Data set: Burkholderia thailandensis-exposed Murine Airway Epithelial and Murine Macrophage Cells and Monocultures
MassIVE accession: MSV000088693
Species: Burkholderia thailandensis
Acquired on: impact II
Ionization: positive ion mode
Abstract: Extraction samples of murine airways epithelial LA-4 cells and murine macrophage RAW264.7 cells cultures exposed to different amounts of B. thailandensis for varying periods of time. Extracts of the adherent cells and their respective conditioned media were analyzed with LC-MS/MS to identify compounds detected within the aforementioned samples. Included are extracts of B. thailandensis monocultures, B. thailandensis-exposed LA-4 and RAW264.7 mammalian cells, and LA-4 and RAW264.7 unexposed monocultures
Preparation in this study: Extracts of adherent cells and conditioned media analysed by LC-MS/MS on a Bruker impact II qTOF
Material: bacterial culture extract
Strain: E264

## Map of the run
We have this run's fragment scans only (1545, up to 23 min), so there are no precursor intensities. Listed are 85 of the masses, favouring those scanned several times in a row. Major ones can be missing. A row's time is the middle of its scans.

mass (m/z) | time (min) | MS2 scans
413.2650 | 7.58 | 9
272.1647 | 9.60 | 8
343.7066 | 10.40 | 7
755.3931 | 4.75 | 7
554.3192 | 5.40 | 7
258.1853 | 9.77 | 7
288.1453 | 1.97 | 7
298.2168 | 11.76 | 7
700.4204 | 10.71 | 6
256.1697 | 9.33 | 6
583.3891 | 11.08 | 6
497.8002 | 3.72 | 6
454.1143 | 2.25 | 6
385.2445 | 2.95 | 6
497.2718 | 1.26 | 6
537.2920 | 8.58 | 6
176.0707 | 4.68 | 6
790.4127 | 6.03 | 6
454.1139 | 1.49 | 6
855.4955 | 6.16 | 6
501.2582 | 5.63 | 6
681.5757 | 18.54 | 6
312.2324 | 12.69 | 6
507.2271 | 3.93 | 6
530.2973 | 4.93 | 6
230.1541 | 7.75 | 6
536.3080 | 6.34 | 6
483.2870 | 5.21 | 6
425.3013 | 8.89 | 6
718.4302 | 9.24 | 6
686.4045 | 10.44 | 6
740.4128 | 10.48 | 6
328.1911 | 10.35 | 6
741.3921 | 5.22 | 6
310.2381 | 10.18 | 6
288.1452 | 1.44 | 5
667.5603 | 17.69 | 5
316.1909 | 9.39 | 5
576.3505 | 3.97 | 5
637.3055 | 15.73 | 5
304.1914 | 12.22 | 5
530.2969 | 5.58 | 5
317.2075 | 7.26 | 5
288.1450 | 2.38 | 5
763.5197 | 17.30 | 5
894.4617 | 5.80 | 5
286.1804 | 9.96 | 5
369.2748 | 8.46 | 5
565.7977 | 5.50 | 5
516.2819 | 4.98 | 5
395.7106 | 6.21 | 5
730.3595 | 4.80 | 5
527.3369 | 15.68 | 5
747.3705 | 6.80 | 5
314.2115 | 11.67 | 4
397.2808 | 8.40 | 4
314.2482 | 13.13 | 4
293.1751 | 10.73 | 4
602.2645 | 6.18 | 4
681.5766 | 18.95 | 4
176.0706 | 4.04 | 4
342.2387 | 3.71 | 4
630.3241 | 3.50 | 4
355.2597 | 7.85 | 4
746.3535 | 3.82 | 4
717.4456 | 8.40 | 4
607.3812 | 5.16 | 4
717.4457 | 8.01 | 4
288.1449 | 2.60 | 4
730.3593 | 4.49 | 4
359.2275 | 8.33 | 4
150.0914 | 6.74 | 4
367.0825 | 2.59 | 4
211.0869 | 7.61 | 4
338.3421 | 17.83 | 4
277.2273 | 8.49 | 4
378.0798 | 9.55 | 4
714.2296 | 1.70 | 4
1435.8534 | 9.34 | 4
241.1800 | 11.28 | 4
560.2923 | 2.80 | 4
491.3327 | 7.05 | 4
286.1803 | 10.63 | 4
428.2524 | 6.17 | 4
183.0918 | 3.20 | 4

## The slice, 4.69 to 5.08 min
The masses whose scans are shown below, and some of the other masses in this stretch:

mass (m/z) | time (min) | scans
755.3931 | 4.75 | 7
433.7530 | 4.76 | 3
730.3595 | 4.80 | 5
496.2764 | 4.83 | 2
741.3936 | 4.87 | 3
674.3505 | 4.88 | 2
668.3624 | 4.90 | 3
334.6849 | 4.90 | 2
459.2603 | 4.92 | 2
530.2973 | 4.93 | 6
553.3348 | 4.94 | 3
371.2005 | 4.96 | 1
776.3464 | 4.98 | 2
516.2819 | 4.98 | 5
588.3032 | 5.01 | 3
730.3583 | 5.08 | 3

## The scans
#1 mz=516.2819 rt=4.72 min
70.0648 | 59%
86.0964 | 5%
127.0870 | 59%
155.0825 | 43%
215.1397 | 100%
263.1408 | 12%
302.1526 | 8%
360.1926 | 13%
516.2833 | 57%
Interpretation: Likely formula C26H37N5O6 ([M+H]+, ion C26H38N5O6+). Confidence 0.99. Likely class: Polypeptides.
Possible structures for C26H37N5O6 [M+H]+ (probability): CC(C)C(NC(=O)C1CCCN1C(=O)C(Cc1ccccc1)NC(=O)C1CCCN1C(=O)CN)C(=O)O (in silico), p=20%; other, p=80%
Peak assignments: m/z 70.0648 C4H8N+; m/z 86.0964 C5H12N+; m/z 127.0870 C6H11N2O+; m/z 155.0825 C7H11N2O2+; m/z 215.1397 C10H19N2O3+; m/z 360.1926 C19H26N3O4+; m/z 516.2833 precursor

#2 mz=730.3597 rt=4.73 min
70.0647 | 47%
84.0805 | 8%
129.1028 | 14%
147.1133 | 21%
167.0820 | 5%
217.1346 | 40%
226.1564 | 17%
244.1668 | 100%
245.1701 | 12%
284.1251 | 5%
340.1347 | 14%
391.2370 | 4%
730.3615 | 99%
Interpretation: Likely formula C35H51N7O8S ([M+H]+, ion C35H52N7O8S+). Confidence 0.99. Likely class: Carboxylic acids and derivatives.
Peak assignments: m/z 70.0647 C4H8N+; m/z 84.0805 C5H10N+; m/z 129.1028 C6H13N2O+; m/z 147.1133 C6H15N2O2+; m/z 167.0820 C8H11N2O2+; m/z 217.1346 C13H17N2O+; m/z 244.1668 C11H22N3O3+; m/z 340.1347 C16H18N7S+; m/z 730.3615 precursor

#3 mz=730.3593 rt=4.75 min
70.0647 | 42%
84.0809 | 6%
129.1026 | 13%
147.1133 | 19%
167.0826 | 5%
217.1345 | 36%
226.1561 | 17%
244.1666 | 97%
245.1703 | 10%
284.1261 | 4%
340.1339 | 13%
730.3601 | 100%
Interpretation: Likely formula C35H51N7O8S ([M+H]+, ion C35H52N7O8S+). Confidence 0.98. Likely class: Carboxylic acids and derivatives.
Peak assignments: m/z 70.0647 C4H8N+; m/z 84.0809 C5H10N+; m/z 129.1026 C6H13N2O+; m/z 147.1133 C6H15N2O2+; m/z 167.0826 C8H11N2O2+; m/z 217.1345 C13H17N2O+; m/z 226.1561 C11H20N3O2+; m/z 244.1666 C11H22N3O3+; m/z 284.1261 C13H14N7O+; m/z 730.3601 precursor

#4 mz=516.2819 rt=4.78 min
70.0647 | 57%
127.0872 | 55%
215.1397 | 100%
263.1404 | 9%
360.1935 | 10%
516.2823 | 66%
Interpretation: Likely formula C26H37N5O6 ([M+H]+, ion C26H38N5O6+). Confidence 0.96. Likely class: Polypeptides.
Possible structures for C26H37N5O6 [M+H]+ (probability): CC(C)C(NC(=O)C1CCCN1C(=O)C(Cc1ccccc1)NC(=O)C1CCCN1C(=O)CN)C(=O)O (in silico), p=20%; other, p=80%
Peak assignments: m/z 70.0647 C4H8N+; m/z 127.0872 C6H11N2O+; m/z 215.1397 C10H19N2O3+; m/z 516.2823 precursor

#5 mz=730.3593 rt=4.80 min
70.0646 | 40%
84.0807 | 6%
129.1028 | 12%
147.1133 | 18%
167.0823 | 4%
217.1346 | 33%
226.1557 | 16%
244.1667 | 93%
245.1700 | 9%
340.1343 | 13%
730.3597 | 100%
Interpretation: Likely formula C35H51N7O8S ([M+H]+, ion C35H52N7O8S+). Confidence 0.99. Likely class: Carboxylic acids and derivatives.
Peak assignments: m/z 70.0646 C4H8N+; m/z 84.0807 C5H10N+; m/z 129.1028 C6H13N2O+; m/z 147.1133 C6H15N2O2+; m/z 167.0823 C8H11N2O2+; m/z 217.1346 C13H17N2O+; m/z 226.1557 C11H20N3O2+; m/z 244.1667 C11H22N3O3+; m/z 730.3597 precursor

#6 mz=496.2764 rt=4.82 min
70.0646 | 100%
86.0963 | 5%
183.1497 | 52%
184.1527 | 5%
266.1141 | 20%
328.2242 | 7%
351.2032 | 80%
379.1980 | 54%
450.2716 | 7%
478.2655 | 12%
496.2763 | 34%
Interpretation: Likely formula C23H37N5O7 ([M+H]+, ion C23H38N5O7+). Confidence 0.92. Likely class: Polypeptides.
Possible structures for C23H37N5O7 [M+H]+ (probability): CCC(C)C(NC(=O)C1CCCN1C(=O)CNC(=O)C1CCC(=O)N1)C(=O)NC(C(=O)O)C(C)C (in silico), p=8%; CC(C)CC(NC(=O)C1CCCN1C(=O)CNC(=O)C1CCC(=O)N1)C(=O)NC(C(=O)O)C(C)C (in silico), p=6%; other, p=86%
Peak assignments: m/z 70.0646 C4H8N+; m/z 86.0963 C5H12N+; m/z 183.1497 C10H19N2O+; m/z 266.1141 C12H16N3O4+; m/z 328.2242 C16H30N3O4+; m/z 351.2032 C17H27N4O4+; m/z 379.1980 C18H27N4O5+; m/z 450.2716 C22H36N5O5+ (loss of CH2O2); m/z 478.2655 C23H36N5O6+ (loss of H2O); m/z 496.2763 precursor

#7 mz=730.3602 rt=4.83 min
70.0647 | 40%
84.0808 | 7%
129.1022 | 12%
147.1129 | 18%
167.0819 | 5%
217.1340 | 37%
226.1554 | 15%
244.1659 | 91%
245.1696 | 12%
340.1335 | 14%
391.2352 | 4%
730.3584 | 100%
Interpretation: Likely formula C35H51N7O8S ([M+H]+, ion C35H52N7O8S+). Confidence 0.99. Likely class: Carboxylic acids and derivatives.
Peak assignments: m/z 70.0647 C4H8N+; m/z 84.0808 C5H10N+; m/z 129.1022 C6H13N2O+; m/z 147.1129 C6H15N2O2+; m/z 167.0819 C8H11N2O2+; m/z 217.1340 C13H17N2O+; m/z 226.1554 C11H20N3O2+; m/z 244.1659 C11H22N3O3+; m/z 391.2352 C20H31N4O4+; m/z 730.3584 precursor

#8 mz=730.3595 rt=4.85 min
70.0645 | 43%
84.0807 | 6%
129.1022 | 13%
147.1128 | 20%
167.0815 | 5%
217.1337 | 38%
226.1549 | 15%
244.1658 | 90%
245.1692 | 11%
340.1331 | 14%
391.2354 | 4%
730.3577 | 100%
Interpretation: Likely formula C35H51N7O8S ([M+H]+, ion C35H52N7O8S+). Confidence 0.99. Likely class: Carboxylic acids and derivatives.
Peak assignments: m/z 70.0645 C4H8N+; m/z 84.0807 C5H10N+; m/z 129.1022 C6H13N2O+; m/z 147.1128 C6H15N2O2+; m/z 167.0815 C8H11N2O2+; m/z 217.1337 C13H17N2O+; m/z 226.1549 C11H20N3O2+; m/z 244.1658 C11H22N3O3+; m/z 391.2354 C20H31N4O4+; m/z 730.3577 precursor

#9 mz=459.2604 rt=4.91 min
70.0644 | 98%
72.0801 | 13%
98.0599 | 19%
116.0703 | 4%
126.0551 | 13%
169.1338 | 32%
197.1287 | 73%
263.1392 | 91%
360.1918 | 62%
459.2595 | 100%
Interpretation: Likely formula C24H34N4O5 ([M+H]+, ion C24H35N4O5+). Confidence 0.99. Likely class: Polypeptides.
Possible structures for C24H34N4O5 [M+H]+ (probability): CC(C)C(N)C(=O)N1CCCC1C(=O)N1CCCC1C(=O)NC(Cc1ccccc1)C(=O)O (in silico), p=22%; other, p=78%
Peak assignments: m/z 70.0644 C4H8N+; m/z 72.0801 C4H10N+; m/z 98.0599 C5H8NO+; m/z 116.0703 C5H10NO2+; m/z 126.0551 C6H8NO2+; m/z 169.1338 C9H17N2O+; m/z 197.1287 C10H17N2O2+; m/z 263.1392 C14H19N2O3+; m/z 360.1918 C19H26N3O4+ (loss of C5H9NO); m/z 459.2595 precursor

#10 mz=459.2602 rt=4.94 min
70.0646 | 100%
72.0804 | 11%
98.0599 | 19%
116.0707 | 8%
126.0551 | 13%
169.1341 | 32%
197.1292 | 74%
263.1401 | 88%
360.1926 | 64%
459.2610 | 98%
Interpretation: Likely formula C24H34N4O5 ([M+H]+, ion C24H35N4O5+). Confidence 0.99. Likely class: Polypeptides.
Possible structures for C24H34N4O5 [M+H]+ (probability): CC(C)C(N)C(=O)N1CCCC1C(=O)N1CCCC1C(=O)NC(Cc1ccccc1)C(=O)O (in silico), p=22%; other, p=78%
Peak assignments: m/z 70.0646 C4H8N+; m/z 72.0804 C4H10N+; m/z 98.0599 C5H8NO+; m/z 116.0707 C5H10NO2+; m/z 126.0551 C6H8NO2+; m/z 169.1341 C9H17N2O+; m/z 197.1292 C10H17N2O2+; m/z 263.1401 C14H19N2O3+; m/z 360.1926 C19H26N3O4+ (loss of C5H9NO); m/z 459.2610 precursor

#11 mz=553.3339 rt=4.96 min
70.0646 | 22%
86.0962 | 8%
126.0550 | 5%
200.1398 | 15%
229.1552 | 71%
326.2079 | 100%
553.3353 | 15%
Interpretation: Likely formula C26H44N6O7 ([M+H]+, ion C26H45N6O7+). Confidence 0.92. Likely class: Polypeptides.
Possible structures for C26H44N6O7 [M+H]+ (probability): CCC(C)C(NC(=O)C(N)CC(N)=O)C(=O)N1CCCC1C(=O)N1CCCC1C(=O)NC(CC(C)C)C(=O)O, p=47%; other, p=53%
Peak assignments: m/z 70.0646 C4H8N+; m/z 86.0962 C5H12N+; m/z 126.0550 C6H8NO2+; m/z 200.1398 C9H18N3O2+; m/z 229.1552 C11H21N2O3+; m/z 326.2079 C16H28N3O4+; m/z 553.3353 precursor

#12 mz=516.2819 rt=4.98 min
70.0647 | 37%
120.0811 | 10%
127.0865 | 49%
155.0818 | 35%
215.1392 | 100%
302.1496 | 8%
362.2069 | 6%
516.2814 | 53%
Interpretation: Likely formula C26H37N5O6 ([M+H]+, ion C26H38N5O6+). Confidence 1.00. Likely class: Polypeptides.
Possible structures for C26H37N5O6 [M+H]+ (probability): CC(C)C(NC(=O)C1CCCN1C(=O)C(Cc1ccccc1)NC(=O)C1CCCN1C(=O)CN)C(=O)O (in silico), p=20%; other, p=80%
Peak assignments: m/z 70.0647 C4H8N+; m/z 120.0811 C8H10N+; m/z 127.0865 C6H11N2O+; m/z 155.0818 C7H11N2O2+; m/z 215.1392 C10H19N2O3+; m/z 302.1496 C16H20N3O3+; m/z 362.2069 C19H28N3O4+; m/z 516.2814 precursor

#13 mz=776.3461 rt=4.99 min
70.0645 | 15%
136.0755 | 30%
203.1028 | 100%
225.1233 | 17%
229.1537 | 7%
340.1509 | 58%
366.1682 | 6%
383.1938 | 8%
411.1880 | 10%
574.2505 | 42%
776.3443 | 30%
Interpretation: Likely formula C35H49N7O13 ([M+H]+, ion C35H50N7O13+). Confidence 0.94. Likely class: Polypeptides.
Possible structures for C35H49N7O13 [M+H]+ (probability): CC(C)CC(NC(=O)C1CCC(=O)N1)C(=O)NC(CC(=O)O)C(=O)NC(C)C(=O)NC(Cc1ccc(O)cc1)C(=O)N1CCCC1C(=O)NC(CO)C(=O)O (in silico), p=15%; other, p=85%
Peak assignments: m/z 70.0645 C4H8N+; m/z 136.0755 C8H10NO+; m/z 203.1028 C8H15N2O4+; m/z 225.1233 C11H17N2O3+; m/z 340.1509 C15H22N3O6+; m/z 366.1682 C18H20N7O2+; m/z 383.1938 C17H27N4O6+; m/z 411.1880 C18H27N4O7+; m/z 776.3443 precursor

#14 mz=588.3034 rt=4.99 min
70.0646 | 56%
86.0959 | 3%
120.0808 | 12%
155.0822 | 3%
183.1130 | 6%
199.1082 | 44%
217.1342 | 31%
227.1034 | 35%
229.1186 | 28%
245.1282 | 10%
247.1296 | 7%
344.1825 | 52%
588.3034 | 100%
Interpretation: Likely formula C29H41N5O8 ([M+H]+, ion C29H42N5O8+). Confidence 0.94. Likely class: Polypeptides.
Possible structures for C29H41N5O8 [M+H]+ (probability): CC(C)C(NC(=O)C(CCC(=O)O)NC(=O)C1CCCN1C(=O)C(Cc1ccccc1)NC(=O)C1CCCN1)C(=O)O (in silico), p=17%; CC(C)C(NC(=O)C(CCC(=O)O)NC(=O)C1CCCN1C(=O)C1CCCN1C(=O)C(N)Cc1ccccc1)C(=O)O (in silico), p=5%; other, p=78%
Peak assignments: m/z 70.0646 C4H8N+; m/z 86.0959 C5H12N+; m/z 120.0808 C8H10N+; m/z 155.0822 C7H11N2O2+; m/z 183.1130 C9H15N2O2+; m/z 199.1082 C9H15N2O3+; m/z 217.1342 C13H17N2O+; m/z 227.1034 C10H15N2O4+; m/z 229.1186 C10H17N2O4+; m/z 245.1282 C14H17N2O2+; m/z 247.1296 C10H19N2O5+; m/z 344.1825 C15H26N3O6+; m/z 588.3034 precursor

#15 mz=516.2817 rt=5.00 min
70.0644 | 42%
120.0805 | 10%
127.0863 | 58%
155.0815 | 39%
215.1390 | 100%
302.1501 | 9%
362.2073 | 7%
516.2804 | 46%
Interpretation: Likely formula C26H37N5O6 ([M+H]+, ion C26H38N5O6+). Confidence 1.00. Likely class: Polypeptides.
Possible structures for C26H37N5O6 [M+H]+ (probability): CC(C)C(NC(=O)C1CCCN1C(=O)C(Cc1ccccc1)NC(=O)C1CCCN1C(=O)CN)C(=O)O (in silico), p=20%; other, p=80%
Peak assignments: m/z 70.0644 C4H8N+; m/z 120.0805 C8H10N+; m/z 127.0863 C6H11N2O+; m/z 155.0815 C7H11N2O2+; m/z 215.1390 C10H19N2O3+; m/z 302.1501 C16H20N3O3+; m/z 362.2073 C19H28N3O4+; m/z 516.2804 precursor

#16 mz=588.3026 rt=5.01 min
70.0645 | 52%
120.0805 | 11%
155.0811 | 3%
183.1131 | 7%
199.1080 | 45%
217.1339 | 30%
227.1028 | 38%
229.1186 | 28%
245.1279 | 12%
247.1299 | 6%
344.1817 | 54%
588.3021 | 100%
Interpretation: Likely formula C29H41N5O8 ([M+H]+, ion C29H42N5O8+). Confidence 0.94. Likely class: Polypeptides.
Possible structures for C29H41N5O8 [M+H]+ (probability): CC(C)C(NC(=O)C(CCC(=O)O)NC(=O)C1CCCN1C(=O)C(Cc1ccccc1)NC(=O)C1CCCN1)C(=O)O (in silico), p=17%; CC(C)C(NC(=O)C(CCC(=O)O)NC(=O)C1CCCN1C(=O)C1CCCN1C(=O)C(N)Cc1ccccc1)C(=O)O (in silico), p=5%; other, p=78%
Peak assignments: m/z 70.0645 C4H8N+; m/z 120.0805 C8H10N+; m/z 155.0811 C7H11N2O2+; m/z 183.1131 C9H15N2O2+; m/z 199.1080 C9H15N2O3+; m/z 217.1339 C13H17N2O+; m/z 227.1028 C10H15N2O4+; m/z 229.1186 C10H17N2O4+; m/z 245.1279 C14H17N2O2+; m/z 247.1299 C10H19N2O5+; m/z 344.1817 C15H26N3O6+; m/z 588.3021 precursor

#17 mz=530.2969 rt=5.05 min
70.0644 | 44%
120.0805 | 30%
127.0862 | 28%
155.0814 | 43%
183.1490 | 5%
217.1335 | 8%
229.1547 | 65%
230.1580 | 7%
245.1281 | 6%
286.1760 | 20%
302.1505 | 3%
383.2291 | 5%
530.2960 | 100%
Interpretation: [M+H]+ of C27H39N5O6; a weak lead is CCC(C)C(NC(=O)C1CCCN1C(=O)CNC(=O)C1CCCN1C(=O)C(N)Cc1ccccc1)C(=O)O or something close to it. Confidence 0.53. Likely class: Polypeptides.
Possible structures for C27H39N5O6 [M+H]+ (probability): CCC(C)C(NC(=O)C1CCCN1C(=O)CNC(=O)C1CCCN1C(=O)C(N)Cc1ccccc1)C(=O)O, p=40%; CC(C)CC(NC(=O)C1CCCN1C(=O)CNC(=O)C1CCCN1C(=O)C(N)Cc1ccccc1)C(=O)O (in silico), p=4%; other, p=56%
Peak assignments: m/z 70.0644 C4H8N+; m/z 120.0805 C8H10N+; m/z 127.0862 C6H11N2O+; m/z 155.0814 C7H11N2O2+; m/z 183.1490 C10H19N2O+; m/z 217.1335 C13H17N2O+; m/z 229.1547 C11H21N2O3+; m/z 245.1281 C14H17N2O2+; m/z 286.1760 C13H24N3O4+; m/z 302.1505 C16H20N3O3+; m/z 383.2291 C18H31N4O5+; m/z 530.2960 precursor

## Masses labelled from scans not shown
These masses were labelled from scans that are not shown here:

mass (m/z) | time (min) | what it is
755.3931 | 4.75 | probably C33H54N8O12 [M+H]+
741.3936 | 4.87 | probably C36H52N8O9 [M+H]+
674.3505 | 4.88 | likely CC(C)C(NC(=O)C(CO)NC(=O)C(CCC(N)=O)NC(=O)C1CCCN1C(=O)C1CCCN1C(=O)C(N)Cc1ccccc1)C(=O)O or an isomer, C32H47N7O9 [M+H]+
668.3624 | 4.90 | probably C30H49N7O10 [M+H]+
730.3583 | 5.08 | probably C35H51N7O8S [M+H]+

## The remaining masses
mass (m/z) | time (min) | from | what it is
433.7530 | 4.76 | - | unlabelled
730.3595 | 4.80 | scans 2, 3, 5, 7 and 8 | probably C35H51N7O8S [M+H]+
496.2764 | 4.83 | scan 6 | probably C23H37N5O7 [M+H]+
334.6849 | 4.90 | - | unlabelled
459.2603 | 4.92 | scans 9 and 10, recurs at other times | probably C24H34N4O5 [M+H]+ (perhaps background, or a peak's tail)
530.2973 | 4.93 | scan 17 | tentatively CCC(C)C(NC(=O)C1CCCN1C(=O)CNC(=O)C1CCCN1C(=O)C(N)Cc1ccccc1)C(=O)O or an isomer, C27H39N5O6 [M+H]+
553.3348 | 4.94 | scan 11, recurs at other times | probably C26H44N6O7 [M+H]+ (perhaps background, or a peak's tail)
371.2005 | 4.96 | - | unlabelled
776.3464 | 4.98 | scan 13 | probably C35H49N7O13 [M+H]+
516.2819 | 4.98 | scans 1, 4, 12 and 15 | probably C26H37N5O6 [M+H]+
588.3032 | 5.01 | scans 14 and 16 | probably C29H41N5O8 [M+H]+